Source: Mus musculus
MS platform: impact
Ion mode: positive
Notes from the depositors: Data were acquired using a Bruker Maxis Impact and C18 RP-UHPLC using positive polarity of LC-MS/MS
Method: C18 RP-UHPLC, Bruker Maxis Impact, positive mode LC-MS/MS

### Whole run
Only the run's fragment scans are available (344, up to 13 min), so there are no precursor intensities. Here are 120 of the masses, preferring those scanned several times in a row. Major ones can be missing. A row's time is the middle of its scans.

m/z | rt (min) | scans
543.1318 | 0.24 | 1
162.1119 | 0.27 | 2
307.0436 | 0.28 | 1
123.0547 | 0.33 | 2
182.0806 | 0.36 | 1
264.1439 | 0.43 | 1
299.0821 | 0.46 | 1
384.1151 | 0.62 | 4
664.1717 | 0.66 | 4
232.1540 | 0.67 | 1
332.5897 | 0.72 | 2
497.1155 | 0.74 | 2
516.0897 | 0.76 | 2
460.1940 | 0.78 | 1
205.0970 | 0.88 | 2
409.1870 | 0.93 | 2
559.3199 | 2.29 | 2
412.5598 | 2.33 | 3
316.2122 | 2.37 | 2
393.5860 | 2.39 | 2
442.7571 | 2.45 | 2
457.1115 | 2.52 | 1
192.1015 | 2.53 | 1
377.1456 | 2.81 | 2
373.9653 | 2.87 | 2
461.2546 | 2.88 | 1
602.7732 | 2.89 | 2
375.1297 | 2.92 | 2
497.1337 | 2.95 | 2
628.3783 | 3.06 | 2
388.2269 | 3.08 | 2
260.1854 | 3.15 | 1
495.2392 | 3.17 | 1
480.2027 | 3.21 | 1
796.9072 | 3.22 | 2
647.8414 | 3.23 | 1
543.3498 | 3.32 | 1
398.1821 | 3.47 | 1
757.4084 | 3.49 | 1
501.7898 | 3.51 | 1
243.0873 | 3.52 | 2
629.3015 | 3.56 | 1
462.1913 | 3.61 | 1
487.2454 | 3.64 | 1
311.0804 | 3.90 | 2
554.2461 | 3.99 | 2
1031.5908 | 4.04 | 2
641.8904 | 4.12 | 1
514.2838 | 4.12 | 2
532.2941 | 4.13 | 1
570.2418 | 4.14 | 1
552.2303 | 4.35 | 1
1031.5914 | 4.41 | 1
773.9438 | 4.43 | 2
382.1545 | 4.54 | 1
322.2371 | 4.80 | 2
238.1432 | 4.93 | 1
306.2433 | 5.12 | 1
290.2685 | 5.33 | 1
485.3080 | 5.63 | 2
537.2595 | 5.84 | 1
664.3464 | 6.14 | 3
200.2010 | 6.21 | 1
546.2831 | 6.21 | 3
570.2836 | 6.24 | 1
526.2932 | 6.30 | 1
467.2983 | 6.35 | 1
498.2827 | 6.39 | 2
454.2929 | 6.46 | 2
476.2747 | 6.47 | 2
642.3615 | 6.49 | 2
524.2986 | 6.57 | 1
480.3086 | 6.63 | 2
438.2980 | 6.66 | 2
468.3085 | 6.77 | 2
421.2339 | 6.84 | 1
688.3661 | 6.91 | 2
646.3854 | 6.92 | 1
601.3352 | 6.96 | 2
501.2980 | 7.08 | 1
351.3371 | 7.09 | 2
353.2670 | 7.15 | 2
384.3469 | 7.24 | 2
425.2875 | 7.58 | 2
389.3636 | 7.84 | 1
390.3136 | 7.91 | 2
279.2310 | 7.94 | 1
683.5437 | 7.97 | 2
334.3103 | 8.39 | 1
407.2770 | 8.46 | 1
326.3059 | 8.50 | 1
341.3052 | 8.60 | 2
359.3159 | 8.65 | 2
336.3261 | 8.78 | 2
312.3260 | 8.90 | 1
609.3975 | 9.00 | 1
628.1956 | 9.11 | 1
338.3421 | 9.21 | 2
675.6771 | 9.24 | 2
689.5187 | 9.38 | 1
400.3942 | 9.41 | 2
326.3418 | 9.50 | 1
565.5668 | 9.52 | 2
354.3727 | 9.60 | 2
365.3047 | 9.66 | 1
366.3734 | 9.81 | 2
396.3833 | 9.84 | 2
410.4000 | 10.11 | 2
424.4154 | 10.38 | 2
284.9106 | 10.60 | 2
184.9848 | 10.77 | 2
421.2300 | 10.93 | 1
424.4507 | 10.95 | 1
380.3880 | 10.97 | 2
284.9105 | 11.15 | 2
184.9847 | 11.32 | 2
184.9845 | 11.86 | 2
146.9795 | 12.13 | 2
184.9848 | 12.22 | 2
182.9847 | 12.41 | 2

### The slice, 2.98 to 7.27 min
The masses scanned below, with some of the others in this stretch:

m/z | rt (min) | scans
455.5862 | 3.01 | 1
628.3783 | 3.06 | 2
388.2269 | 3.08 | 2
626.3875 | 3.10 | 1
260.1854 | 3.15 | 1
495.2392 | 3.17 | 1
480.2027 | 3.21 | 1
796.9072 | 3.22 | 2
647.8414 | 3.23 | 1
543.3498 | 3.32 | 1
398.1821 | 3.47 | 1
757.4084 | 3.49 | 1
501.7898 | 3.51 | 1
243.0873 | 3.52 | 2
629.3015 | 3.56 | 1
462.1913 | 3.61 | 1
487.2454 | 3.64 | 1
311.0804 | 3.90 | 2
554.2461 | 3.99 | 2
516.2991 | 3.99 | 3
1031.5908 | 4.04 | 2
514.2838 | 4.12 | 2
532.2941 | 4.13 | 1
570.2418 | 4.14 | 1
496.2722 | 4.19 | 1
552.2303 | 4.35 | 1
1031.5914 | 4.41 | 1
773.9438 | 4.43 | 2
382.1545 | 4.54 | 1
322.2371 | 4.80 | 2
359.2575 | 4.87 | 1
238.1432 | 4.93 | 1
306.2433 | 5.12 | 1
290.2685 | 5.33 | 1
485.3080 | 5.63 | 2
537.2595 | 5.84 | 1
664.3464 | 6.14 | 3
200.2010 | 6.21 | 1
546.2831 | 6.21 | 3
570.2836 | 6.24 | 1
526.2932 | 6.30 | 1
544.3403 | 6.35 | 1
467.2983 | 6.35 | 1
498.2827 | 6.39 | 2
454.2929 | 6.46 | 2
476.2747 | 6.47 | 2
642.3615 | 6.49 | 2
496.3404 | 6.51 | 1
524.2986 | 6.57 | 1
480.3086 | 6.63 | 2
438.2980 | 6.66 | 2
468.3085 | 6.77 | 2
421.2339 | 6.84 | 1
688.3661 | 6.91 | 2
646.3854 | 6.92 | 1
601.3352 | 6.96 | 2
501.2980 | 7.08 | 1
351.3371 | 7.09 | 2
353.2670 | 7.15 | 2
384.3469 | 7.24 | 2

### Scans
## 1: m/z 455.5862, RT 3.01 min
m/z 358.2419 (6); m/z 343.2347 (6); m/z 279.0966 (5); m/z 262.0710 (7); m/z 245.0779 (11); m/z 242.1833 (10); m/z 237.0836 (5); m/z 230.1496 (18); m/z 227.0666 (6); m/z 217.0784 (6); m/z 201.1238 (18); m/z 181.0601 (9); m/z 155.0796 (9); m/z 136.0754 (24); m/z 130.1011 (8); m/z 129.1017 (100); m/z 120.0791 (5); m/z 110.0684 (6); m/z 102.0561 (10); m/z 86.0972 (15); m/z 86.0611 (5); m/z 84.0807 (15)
Low-mass fragments fit 136.0754 C8H10NO+, 129.1017 C6H13N2O+, 84.0807 C5H10N+. No formula scored well. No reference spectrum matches.

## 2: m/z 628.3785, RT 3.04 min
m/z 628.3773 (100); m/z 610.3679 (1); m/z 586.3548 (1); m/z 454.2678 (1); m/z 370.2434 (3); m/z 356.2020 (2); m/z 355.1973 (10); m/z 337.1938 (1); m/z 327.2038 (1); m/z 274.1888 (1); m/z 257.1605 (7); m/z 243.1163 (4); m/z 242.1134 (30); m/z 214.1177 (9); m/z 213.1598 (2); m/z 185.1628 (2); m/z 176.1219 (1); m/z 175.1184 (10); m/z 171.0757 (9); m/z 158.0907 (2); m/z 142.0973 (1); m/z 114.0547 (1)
C27H50N9O8+; most likely C27H49N9O8 as [M+H]+. No structure assigned. (p = 0.81). Class: Carboxylic acids and derivatives.
Peaks:
142.0973 = C6H12N3O+
171.0757 = C7H11N2O3+
175.1184 = C6H15N4O2+
213.1598 = C11H21N2O2+
214.1177 = C9H16N3O3+
257.1605 = C11H21N4O3+
327.2038 = C16H23N8+
355.1973 = C16H27N4O5+
628.3773 = C27H50N9O8+ precursor

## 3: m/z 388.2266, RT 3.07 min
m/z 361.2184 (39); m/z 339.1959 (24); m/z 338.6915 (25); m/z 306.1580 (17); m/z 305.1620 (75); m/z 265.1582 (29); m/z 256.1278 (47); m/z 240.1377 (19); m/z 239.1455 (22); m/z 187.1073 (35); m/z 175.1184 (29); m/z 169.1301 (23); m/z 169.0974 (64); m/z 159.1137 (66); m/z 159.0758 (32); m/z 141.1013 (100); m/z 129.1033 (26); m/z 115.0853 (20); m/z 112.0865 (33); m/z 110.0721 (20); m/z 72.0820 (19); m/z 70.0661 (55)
Low-mass fragments fit 159.0758 C6H11N2O3+, 112.0865 C5H10N3+. No formula scored well. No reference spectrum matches.

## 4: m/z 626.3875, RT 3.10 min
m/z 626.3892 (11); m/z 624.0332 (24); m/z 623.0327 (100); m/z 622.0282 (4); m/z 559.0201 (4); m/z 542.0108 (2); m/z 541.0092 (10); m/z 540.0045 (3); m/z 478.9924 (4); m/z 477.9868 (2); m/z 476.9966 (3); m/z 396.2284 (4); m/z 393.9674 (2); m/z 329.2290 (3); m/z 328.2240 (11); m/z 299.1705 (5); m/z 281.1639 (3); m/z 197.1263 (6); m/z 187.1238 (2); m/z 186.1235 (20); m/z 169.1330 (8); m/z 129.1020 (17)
C29H52N7O8+; most likely C29H51N7O8 as [M+H]+. No structure assigned. Some main peaks are unassigned, so the spectrum may be mixed.

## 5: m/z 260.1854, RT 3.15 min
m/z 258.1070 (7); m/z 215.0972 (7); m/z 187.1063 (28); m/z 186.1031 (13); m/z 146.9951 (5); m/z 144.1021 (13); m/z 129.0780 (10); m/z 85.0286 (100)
Tentative composition C13H26NO4+. (p = 0.80).
Peaks:
85.0286 = C4H5O2+
144.1021 = C7H14NO2+

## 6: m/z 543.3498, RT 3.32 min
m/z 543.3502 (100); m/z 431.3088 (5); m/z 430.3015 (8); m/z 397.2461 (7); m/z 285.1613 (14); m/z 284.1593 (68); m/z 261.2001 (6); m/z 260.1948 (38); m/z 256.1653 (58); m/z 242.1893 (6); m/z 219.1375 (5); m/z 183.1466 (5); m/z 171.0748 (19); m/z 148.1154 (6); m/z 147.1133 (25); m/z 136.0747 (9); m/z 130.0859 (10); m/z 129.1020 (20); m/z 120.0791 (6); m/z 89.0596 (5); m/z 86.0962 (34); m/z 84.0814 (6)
C25H47N6O7+; most likely C25H46N6O7 as [M+H]+. No structure assigned. (p = 0.96).
Peaks:
84.0814 = C5H10N+
86.0962 = C5H12N+
129.1020 = C6H13N2O+
130.0859 = C6H12NO2+
136.0747 = C8H10NO+
171.0748 = C5H9N5O2+•
219.1375 = C14H19O2+
242.1893 = C17H24N+
256.1653 = C12H22N3O3+
284.1593 = C13H22N3O4+
430.3015 = C20H40N5O5+
543.3502 = C25H47N6O7+ precursor

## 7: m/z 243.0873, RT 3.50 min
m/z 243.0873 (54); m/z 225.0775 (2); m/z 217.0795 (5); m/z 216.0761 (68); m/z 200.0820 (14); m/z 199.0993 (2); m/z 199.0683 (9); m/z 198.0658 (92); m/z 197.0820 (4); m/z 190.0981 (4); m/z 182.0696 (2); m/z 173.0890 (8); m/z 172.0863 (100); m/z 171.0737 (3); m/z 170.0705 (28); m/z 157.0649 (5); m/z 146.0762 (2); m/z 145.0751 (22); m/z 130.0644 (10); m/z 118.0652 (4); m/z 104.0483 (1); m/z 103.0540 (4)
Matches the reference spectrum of lumichrome. Formula C12H10N4O2, ion [M+H]+, structure Cc1cc2nc3[nH]c(=O)[nH]c(=O)c3nc2cc1C.
Peaks:
103.0540 = C8H7+
118.0652 = C8H8N+
130.0644 = C9H8N+
145.0751 = C9H9N2+ (C3H2N2O2 lost)
170.0705 = C10H8N3+ (C2H3NO2 lost)
172.0863 = C10H10N3+ (C2HNO2 lost)
197.0820 = C11H9N4+ (CH2O2 lost)
198.0658 = C11H8N3O+ (CH3NO lost)
200.0820 = C11H10N3O+ (HNCO lost)
216.0761 = C11H10N3O2+ (HCN lost)
243.0873 = C12H11N4O2+ precursor

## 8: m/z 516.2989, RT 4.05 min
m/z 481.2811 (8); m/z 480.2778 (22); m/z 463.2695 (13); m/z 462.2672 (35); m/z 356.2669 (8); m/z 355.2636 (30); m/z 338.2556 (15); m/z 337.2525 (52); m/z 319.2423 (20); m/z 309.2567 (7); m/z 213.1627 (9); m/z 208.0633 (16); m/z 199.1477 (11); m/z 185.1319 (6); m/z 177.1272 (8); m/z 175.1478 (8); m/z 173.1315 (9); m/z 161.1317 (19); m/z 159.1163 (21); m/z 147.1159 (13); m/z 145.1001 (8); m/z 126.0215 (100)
C26H46NO7S+; most likely C26H45NO7S as [M+H]+. No structure assigned. (p = 0.99). Class: Steroids and steroid derivatives.
Peaks:
126.0215 = C2H8NO3S+
145.1001 = C11H13+
147.1159 = C11H15+
159.1163 = C12H15+
161.1317 = C12H17+
173.1315 = C13H17+
175.1478 = C13H19+
177.1272 = C12H17O+
185.1319 = C14H17+
199.1477 = C15H19+
208.0633 = C7H14NO4S+
213.1627 = C16H21+
309.2567 = C23H33+
319.2423 = C24H31+
337.2525 = C24H33O+
462.2672 = C26H40NO4S+ (3 H2O lost)
480.2778 = C26H42NO5S+ (2 H2O lost)

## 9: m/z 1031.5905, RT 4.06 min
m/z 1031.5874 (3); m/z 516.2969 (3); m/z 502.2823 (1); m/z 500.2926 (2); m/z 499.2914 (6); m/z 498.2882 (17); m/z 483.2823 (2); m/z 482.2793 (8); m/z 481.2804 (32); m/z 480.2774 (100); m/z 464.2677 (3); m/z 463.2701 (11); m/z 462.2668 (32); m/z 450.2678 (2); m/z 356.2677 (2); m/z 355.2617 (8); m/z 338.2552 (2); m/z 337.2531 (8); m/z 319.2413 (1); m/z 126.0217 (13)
Ion formula C52H91N2O14S2+; adduct and structure open. (p = 1.00). Class: Steroids and steroid derivatives.
Peaks:
126.0217 = C2H8NO3S+
355.2617 = C24H35O2+
1031.5874 = C52H91N2O14S2+ precursor

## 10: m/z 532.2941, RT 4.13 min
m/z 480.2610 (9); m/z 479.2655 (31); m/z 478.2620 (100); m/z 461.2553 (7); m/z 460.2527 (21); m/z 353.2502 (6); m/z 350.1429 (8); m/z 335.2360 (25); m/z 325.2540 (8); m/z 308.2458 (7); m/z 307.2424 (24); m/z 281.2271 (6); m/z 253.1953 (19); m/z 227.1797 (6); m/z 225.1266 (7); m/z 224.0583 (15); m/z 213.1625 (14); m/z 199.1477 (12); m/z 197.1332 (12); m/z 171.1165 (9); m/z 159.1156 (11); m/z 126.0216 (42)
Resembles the [M+H]+ spectrum of a known compound (CC(CCC(O)C(C)C(=O)NCCS(=O)(=O)O)C1CCC2C3C(O)CC4CC(O)CCC4(C)C3CC(O)C12C, m/z 574.3408); the precursor differs by -C3H6. 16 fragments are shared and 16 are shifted. That gives C26H45NO8S ([M+H]+). The formula is firmer than the structure.
Peaks:
126.0216 = C2H8NO3S+
159.1156 = C12H15+
171.1165 = C13H15+
199.1477 = C15H19+
213.1625 = C16H21+
225.1266 = C16H17O+
253.1953 = C19H25+
307.2424 = C23H31+
335.2360 = C24H31O+
353.2502 = C21H37O2S+
478.2620 = C26H40NO5S+ (3 H2O lost)
480.2610 = C22H42NO8S+ (C4H4 lost)

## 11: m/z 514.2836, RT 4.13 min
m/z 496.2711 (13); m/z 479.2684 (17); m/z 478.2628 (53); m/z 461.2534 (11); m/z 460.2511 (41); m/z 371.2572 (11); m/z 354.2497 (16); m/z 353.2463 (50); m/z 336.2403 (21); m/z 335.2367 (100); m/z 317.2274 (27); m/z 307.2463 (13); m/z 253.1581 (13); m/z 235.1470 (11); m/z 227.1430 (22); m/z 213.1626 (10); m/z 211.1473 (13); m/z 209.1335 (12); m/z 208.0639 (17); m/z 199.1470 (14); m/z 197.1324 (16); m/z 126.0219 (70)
[M+H]+ of C26H43NO7S; best candidate, uncertain: 7-oxo-taurodeoxycholate, CC(CCC(=O)NCCS(=O)(=O)O)C1CCC2C3C(=O)CC4CC(O)CCC4(C)C3CC(O)C12C. (p = 0.70).
Ranked candidates for C26H43NO7S [M+H]+:
0.70 7-oxo-taurodeoxycholate, CC(CCC(=O)NCCS(=O)(=O)O)C1CCC2C3C(=O)CC4CC(O)CCC4(C)C3CC(O)C12C
0.30 none of these
Peaks:
126.0219 = C2H8NO3S+
197.1324 = C15H17+
199.1470 = C15H19+
208.0639 = C7H14NO4S+
211.1473 = C16H19+
213.1626 = C16H21+
227.1430 = C16H19O+
235.1470 = C18H19+
253.1581 = C18H21O+
307.2463 = C16H35O5+
317.2274 = C21H33S+
335.2367 = C24H31O+
353.2463 = C24H33O2+
371.2572 = C24H35O3+
460.2511 = C26H38NO4S+ (3 H2O lost)
496.2711 = C26H42NO6S+ (H2O lost)

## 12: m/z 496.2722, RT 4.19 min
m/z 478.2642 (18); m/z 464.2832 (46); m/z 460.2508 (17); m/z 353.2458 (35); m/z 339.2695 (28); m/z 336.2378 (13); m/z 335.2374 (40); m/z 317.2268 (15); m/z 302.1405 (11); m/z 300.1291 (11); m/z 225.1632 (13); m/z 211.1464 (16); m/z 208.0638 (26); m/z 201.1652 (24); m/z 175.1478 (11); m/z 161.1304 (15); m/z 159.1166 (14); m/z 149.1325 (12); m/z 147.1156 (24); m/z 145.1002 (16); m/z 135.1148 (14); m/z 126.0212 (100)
Appears at about the same time as scan 11, and together they fit one molecule, C26H43NO7S, as [M+H]+ there and [M+H-H2O]+ here. The ion is then C26H42NO6S+.
Peaks:
126.0212 = C2H8NO3S+
145.1002 = C11H13+
147.1156 = C11H15+
149.1325 = C11H17+
159.1166 = C12H15+
175.1478 = C13H19+
208.0638 = C7H14NO4S+
211.1464 = C16H19+
225.1632 = C17H21+
302.1405 = C14H24NO4S+
339.2695 = C21H39OS+
353.2458 = C24H33O2+
460.2508 = C26H38NO4S+ (2 H2O lost)

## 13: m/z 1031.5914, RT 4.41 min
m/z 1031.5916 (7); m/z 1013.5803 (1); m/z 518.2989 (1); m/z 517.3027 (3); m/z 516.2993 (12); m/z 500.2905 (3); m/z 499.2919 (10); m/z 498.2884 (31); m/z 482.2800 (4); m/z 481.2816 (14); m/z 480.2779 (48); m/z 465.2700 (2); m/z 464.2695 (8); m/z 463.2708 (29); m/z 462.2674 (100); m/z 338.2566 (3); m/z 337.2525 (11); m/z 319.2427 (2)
Ion formula C52H91N2O14S2+; adduct and structure open. (p = 1.00).
Peaks:
337.2525 = C24H33O+
1031.5916 = C52H91N2O14S2+ precursor

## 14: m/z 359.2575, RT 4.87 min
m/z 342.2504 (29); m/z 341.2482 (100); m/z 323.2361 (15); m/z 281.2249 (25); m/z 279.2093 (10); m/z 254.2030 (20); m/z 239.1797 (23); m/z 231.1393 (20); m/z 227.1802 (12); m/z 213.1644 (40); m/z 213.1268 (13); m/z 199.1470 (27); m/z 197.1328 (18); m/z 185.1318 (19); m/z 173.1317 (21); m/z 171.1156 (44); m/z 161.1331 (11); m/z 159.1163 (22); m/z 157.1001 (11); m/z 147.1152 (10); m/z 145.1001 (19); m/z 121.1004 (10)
C23H38O5, [M+H-2H2O]+, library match (level 2). SMILES C1CC2(C)C(CC1O)CC(O)C1C2CC(O)C2(C)C(C(C)CC(=O)O)CCC12.
Peaks:
121.1004 = C9H13+
145.1001 = C11H13+
157.1001 = C12H13+
159.1163 = C12H15+
171.1156 = C13H15+
173.1317 = C13H17+
185.1318 = C14H17+
199.1470 = C15H19+
213.1268 = C15H17O+
239.1797 = C18H23+
254.2030 = C19H26+•
279.2093 = C21H27+
281.2249 = C21H29+ (C2H6O3 lost)
323.2361 = C23H31O+ (2 H2O lost)

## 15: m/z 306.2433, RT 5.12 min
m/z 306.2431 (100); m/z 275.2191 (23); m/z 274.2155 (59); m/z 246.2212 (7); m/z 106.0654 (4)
Ion formula C19H32NO2+; adduct and structure open. (p = 0.99).
Peaks:
106.0654 = C7H8N+
246.2212 = C17H28N+ (C2H4O2 lost)
274.2155 = C18H28NO+ (CH4O lost)
306.2431 = C19H32NO2+ precursor

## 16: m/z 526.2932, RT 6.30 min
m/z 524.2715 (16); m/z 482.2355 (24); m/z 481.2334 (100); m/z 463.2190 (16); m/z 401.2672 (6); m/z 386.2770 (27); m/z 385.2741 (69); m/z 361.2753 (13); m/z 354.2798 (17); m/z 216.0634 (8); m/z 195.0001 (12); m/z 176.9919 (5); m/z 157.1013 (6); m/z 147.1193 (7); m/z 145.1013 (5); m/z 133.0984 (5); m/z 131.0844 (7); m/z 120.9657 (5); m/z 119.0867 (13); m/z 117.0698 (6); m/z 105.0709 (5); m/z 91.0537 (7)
[M+H]+ of LPE 22:6, C27H44NO7P (rule-based lipid annotation).
Peaks:
91.0537 = C7H7+
117.0698 = C9H9+
131.0844 = C10H11+
145.1013 = C11H13+
157.1013 = C12H13+
361.2753 = C26H35N+•
385.2741 = C25H37O3+
401.2672 = C25H37O4+
481.2334 = C25H38O7P+ (C2H7N lost)

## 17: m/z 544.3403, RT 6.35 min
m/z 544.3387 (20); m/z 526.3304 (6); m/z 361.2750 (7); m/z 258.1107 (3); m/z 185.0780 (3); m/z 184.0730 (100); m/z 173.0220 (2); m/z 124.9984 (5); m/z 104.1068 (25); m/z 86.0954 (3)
[M+H]+ of LPC 20:4, C28H50NO7P (rule-based lipid annotation).
Peaks:
104.1068 = C5H14NO+
124.9984 = C2H6O4P+
184.0730 = C5H15NO4P+
544.3387 = C28H51NO7P+ precursor

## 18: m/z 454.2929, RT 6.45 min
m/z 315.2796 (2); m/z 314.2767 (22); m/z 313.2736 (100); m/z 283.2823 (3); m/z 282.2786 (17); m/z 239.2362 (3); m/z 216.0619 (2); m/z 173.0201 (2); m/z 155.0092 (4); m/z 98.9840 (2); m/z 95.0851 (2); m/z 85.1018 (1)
[M+H]+ of LPE 16:0, C21H44NO7P (rule-based lipid annotation).
Peaks:
155.0092 = C3H8O5P+
282.2786 = C18H36NO+
313.2736 = C19H37O3+

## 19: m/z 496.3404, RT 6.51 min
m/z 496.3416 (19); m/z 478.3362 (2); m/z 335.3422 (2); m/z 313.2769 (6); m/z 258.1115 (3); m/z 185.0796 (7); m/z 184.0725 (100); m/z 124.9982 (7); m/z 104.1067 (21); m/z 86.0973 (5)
LPC 16:0, C24H50NO7P, [M+H]+; lysophosphatidylcholine by its class-specific fragments.
Peaks:
104.1067 = C5H14NO+
184.0725 = C5H15NO4P+
185.0796 = C9H13O4+
496.3416 = C24H51NO7P+ precursor

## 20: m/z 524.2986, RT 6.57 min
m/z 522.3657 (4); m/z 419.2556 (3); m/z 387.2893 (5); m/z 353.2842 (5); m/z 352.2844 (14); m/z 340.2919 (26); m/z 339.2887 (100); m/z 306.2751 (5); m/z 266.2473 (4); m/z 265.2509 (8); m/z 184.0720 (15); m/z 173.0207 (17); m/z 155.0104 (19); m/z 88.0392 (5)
Tentative: LPS 18:1 (C24H46NO9P, [M+H]+).
Peaks:
88.0392 = C3H6NO2+
155.0104 = C3H8O5P+
173.0207 = C3H10O6P+
265.2509 = C18H33O+
339.2887 = C21H39O3+
352.2844 = C21H38NO3+

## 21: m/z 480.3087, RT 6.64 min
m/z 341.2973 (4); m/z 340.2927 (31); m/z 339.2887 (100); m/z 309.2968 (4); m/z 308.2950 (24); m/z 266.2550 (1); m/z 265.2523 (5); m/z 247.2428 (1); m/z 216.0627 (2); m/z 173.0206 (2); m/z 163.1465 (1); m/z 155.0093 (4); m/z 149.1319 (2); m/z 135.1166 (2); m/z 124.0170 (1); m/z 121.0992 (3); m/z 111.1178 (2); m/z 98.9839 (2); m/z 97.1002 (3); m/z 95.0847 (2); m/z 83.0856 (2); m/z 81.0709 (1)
Lipid: LPE 18:1 (C23H46NO7P, [M+H]+).
Peaks:
265.2523 = C18H33O+
308.2950 = C20H38NO+
339.2887 = C21H39O3+

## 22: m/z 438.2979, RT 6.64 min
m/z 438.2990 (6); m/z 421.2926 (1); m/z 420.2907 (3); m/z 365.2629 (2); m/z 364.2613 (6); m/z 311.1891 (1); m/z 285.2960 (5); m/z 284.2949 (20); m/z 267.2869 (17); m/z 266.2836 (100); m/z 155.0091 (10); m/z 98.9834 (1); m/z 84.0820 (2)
C21H44NO6P, seen as [M+H]+: LPE O-16:1.
Peaks:
98.9834 = H4O4P+
155.0091 = C3H8O5P+
266.2836 = C18H36N+
284.2949 = C18H38NO+
364.2613 = C18H39NO4P+ (C3H6O2 lost)
438.2990 = C21H45NO6P+ precursor

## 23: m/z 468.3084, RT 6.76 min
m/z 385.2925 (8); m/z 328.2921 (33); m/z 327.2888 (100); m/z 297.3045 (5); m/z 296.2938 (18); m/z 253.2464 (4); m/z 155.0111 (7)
lysophosphatidylethanolamine; LPE 17:0; C22H46NO7P; [M+H]+.
Peaks:
296.2938 = C19H38NO+
327.2888 = C20H39O3+

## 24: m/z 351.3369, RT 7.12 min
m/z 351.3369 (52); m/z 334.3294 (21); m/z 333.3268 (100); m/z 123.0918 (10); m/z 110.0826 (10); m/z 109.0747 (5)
Ion formula C22H43N2O+; adduct and structure open. (p = 0.93).
Peaks:
109.0747 = C6H9N2+
123.0918 = C7H11N2+
333.3268 = C22H41N2+ (H2O lost)
351.3369 = C22H43N2O+ precursor

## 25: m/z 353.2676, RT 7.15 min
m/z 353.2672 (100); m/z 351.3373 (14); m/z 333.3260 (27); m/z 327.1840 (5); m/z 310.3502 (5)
Tentative composition C21H37O4+. A better scan would help confirm this.

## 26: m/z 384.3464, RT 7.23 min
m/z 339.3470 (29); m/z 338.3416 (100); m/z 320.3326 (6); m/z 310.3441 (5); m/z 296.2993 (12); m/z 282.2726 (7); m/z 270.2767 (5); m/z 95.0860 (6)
Ion formula C23H46NO3+; adduct and structure open. (p = 0.98).
Peaks:
95.0860 = C7H11+
338.3416 = C22H44NO+ (CH2O2 lost)

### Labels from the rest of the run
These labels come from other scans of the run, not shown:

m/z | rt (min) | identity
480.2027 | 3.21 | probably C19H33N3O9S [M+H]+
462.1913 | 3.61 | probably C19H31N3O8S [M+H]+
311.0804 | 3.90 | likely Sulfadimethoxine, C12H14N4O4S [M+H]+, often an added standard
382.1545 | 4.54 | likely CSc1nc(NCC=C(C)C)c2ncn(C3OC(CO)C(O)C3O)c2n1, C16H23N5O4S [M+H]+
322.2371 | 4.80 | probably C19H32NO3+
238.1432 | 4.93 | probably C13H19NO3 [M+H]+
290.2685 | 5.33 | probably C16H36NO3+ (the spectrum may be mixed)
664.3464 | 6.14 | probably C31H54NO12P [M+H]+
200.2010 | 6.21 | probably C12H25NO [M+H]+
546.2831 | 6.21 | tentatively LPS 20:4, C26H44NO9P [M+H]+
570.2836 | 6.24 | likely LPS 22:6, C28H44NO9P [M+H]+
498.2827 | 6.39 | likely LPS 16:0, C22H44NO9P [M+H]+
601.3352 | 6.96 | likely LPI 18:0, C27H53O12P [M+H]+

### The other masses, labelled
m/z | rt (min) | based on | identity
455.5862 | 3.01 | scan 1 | not assigned
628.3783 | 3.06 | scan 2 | probably C27H49N9O8 [M+H]+
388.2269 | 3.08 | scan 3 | not assigned
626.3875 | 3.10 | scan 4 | probably C29H51N7O8 [M+H]+ (the spectrum may be mixed)
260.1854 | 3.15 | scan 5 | tentatively C13H26NO4+
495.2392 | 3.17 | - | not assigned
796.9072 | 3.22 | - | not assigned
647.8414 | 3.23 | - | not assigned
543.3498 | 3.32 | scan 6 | probably C25H46N6O7 [M+H]+
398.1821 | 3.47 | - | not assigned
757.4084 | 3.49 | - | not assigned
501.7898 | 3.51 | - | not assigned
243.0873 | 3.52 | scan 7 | putatively lumichrome, C12H10N4O2 [M+H]+
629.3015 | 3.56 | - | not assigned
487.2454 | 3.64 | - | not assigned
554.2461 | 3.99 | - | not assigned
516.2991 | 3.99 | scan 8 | probably C26H45NO7S [M+H]+
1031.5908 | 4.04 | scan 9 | C52H91N2O14S2+
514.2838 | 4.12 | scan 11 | tentatively 7-oxo-taurodeoxycholate, C26H43NO7S [M+H]+
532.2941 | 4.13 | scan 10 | probably C26H45NO8S [M+H]+
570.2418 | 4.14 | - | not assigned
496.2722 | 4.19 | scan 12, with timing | probably [M+H-H2O]+ of the molecule that gives 514.2838 (tentatively 7-oxo-taurodeoxycholate)
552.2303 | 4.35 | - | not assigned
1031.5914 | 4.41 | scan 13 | C52H91N2O14S2+
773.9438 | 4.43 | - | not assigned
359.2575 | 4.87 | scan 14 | putatively CC(CC(=O)O)C1CCC2C3C(O)CC4CC(O)CCC4(C)C3CC(O)C12C, C23H38O5 [M+H-2H2O]+
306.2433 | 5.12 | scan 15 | C19H32NO2+
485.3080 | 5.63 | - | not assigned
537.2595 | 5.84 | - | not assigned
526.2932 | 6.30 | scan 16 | LPE 22:6, C27H44NO7P [M+H]+
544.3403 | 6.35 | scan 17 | LPC 20:4, C28H50NO7P [M+H]+
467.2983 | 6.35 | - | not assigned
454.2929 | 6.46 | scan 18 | LPE 16:0, C21H44NO7P [M+H]+
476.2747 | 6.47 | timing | probably [M+Na]+ of the molecule that gives 454.2929 (LPE 16:0)
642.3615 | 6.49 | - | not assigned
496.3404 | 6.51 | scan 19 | LPC 16:0, C24H50NO7P [M+H]+
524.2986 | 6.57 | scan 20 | tentatively LPS 18:1 or an isomer, C24H46NO9P [M+H]+
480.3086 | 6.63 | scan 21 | LPE 18:1, C23H46NO7P [M+H]+
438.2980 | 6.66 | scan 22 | putatively LPE O-16:1, C21H44NO6P [M+H]+
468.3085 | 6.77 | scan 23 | LPE 17:0, C22H46NO7P [M+H]+
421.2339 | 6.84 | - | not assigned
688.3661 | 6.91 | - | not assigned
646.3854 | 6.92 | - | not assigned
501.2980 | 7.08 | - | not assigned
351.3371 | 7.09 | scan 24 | C22H43N2O+
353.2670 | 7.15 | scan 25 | tentatively C21H37O4+
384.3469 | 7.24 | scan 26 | C23H46NO3+

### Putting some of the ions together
- At 4.12 min, 2 masses probably come from one molecule, tentatively 7-oxo-taurodeoxycholate (C26H43NO7S): 514.2838 [M+H]+ and 496.2722 [M+H-H2O]+.
- At 6.46 min, 2 masses probably come from one molecule, LPE 16:0 (C21H44NO7P): 454.2929 [M+H]+ and 476.2747 [M+Na]+.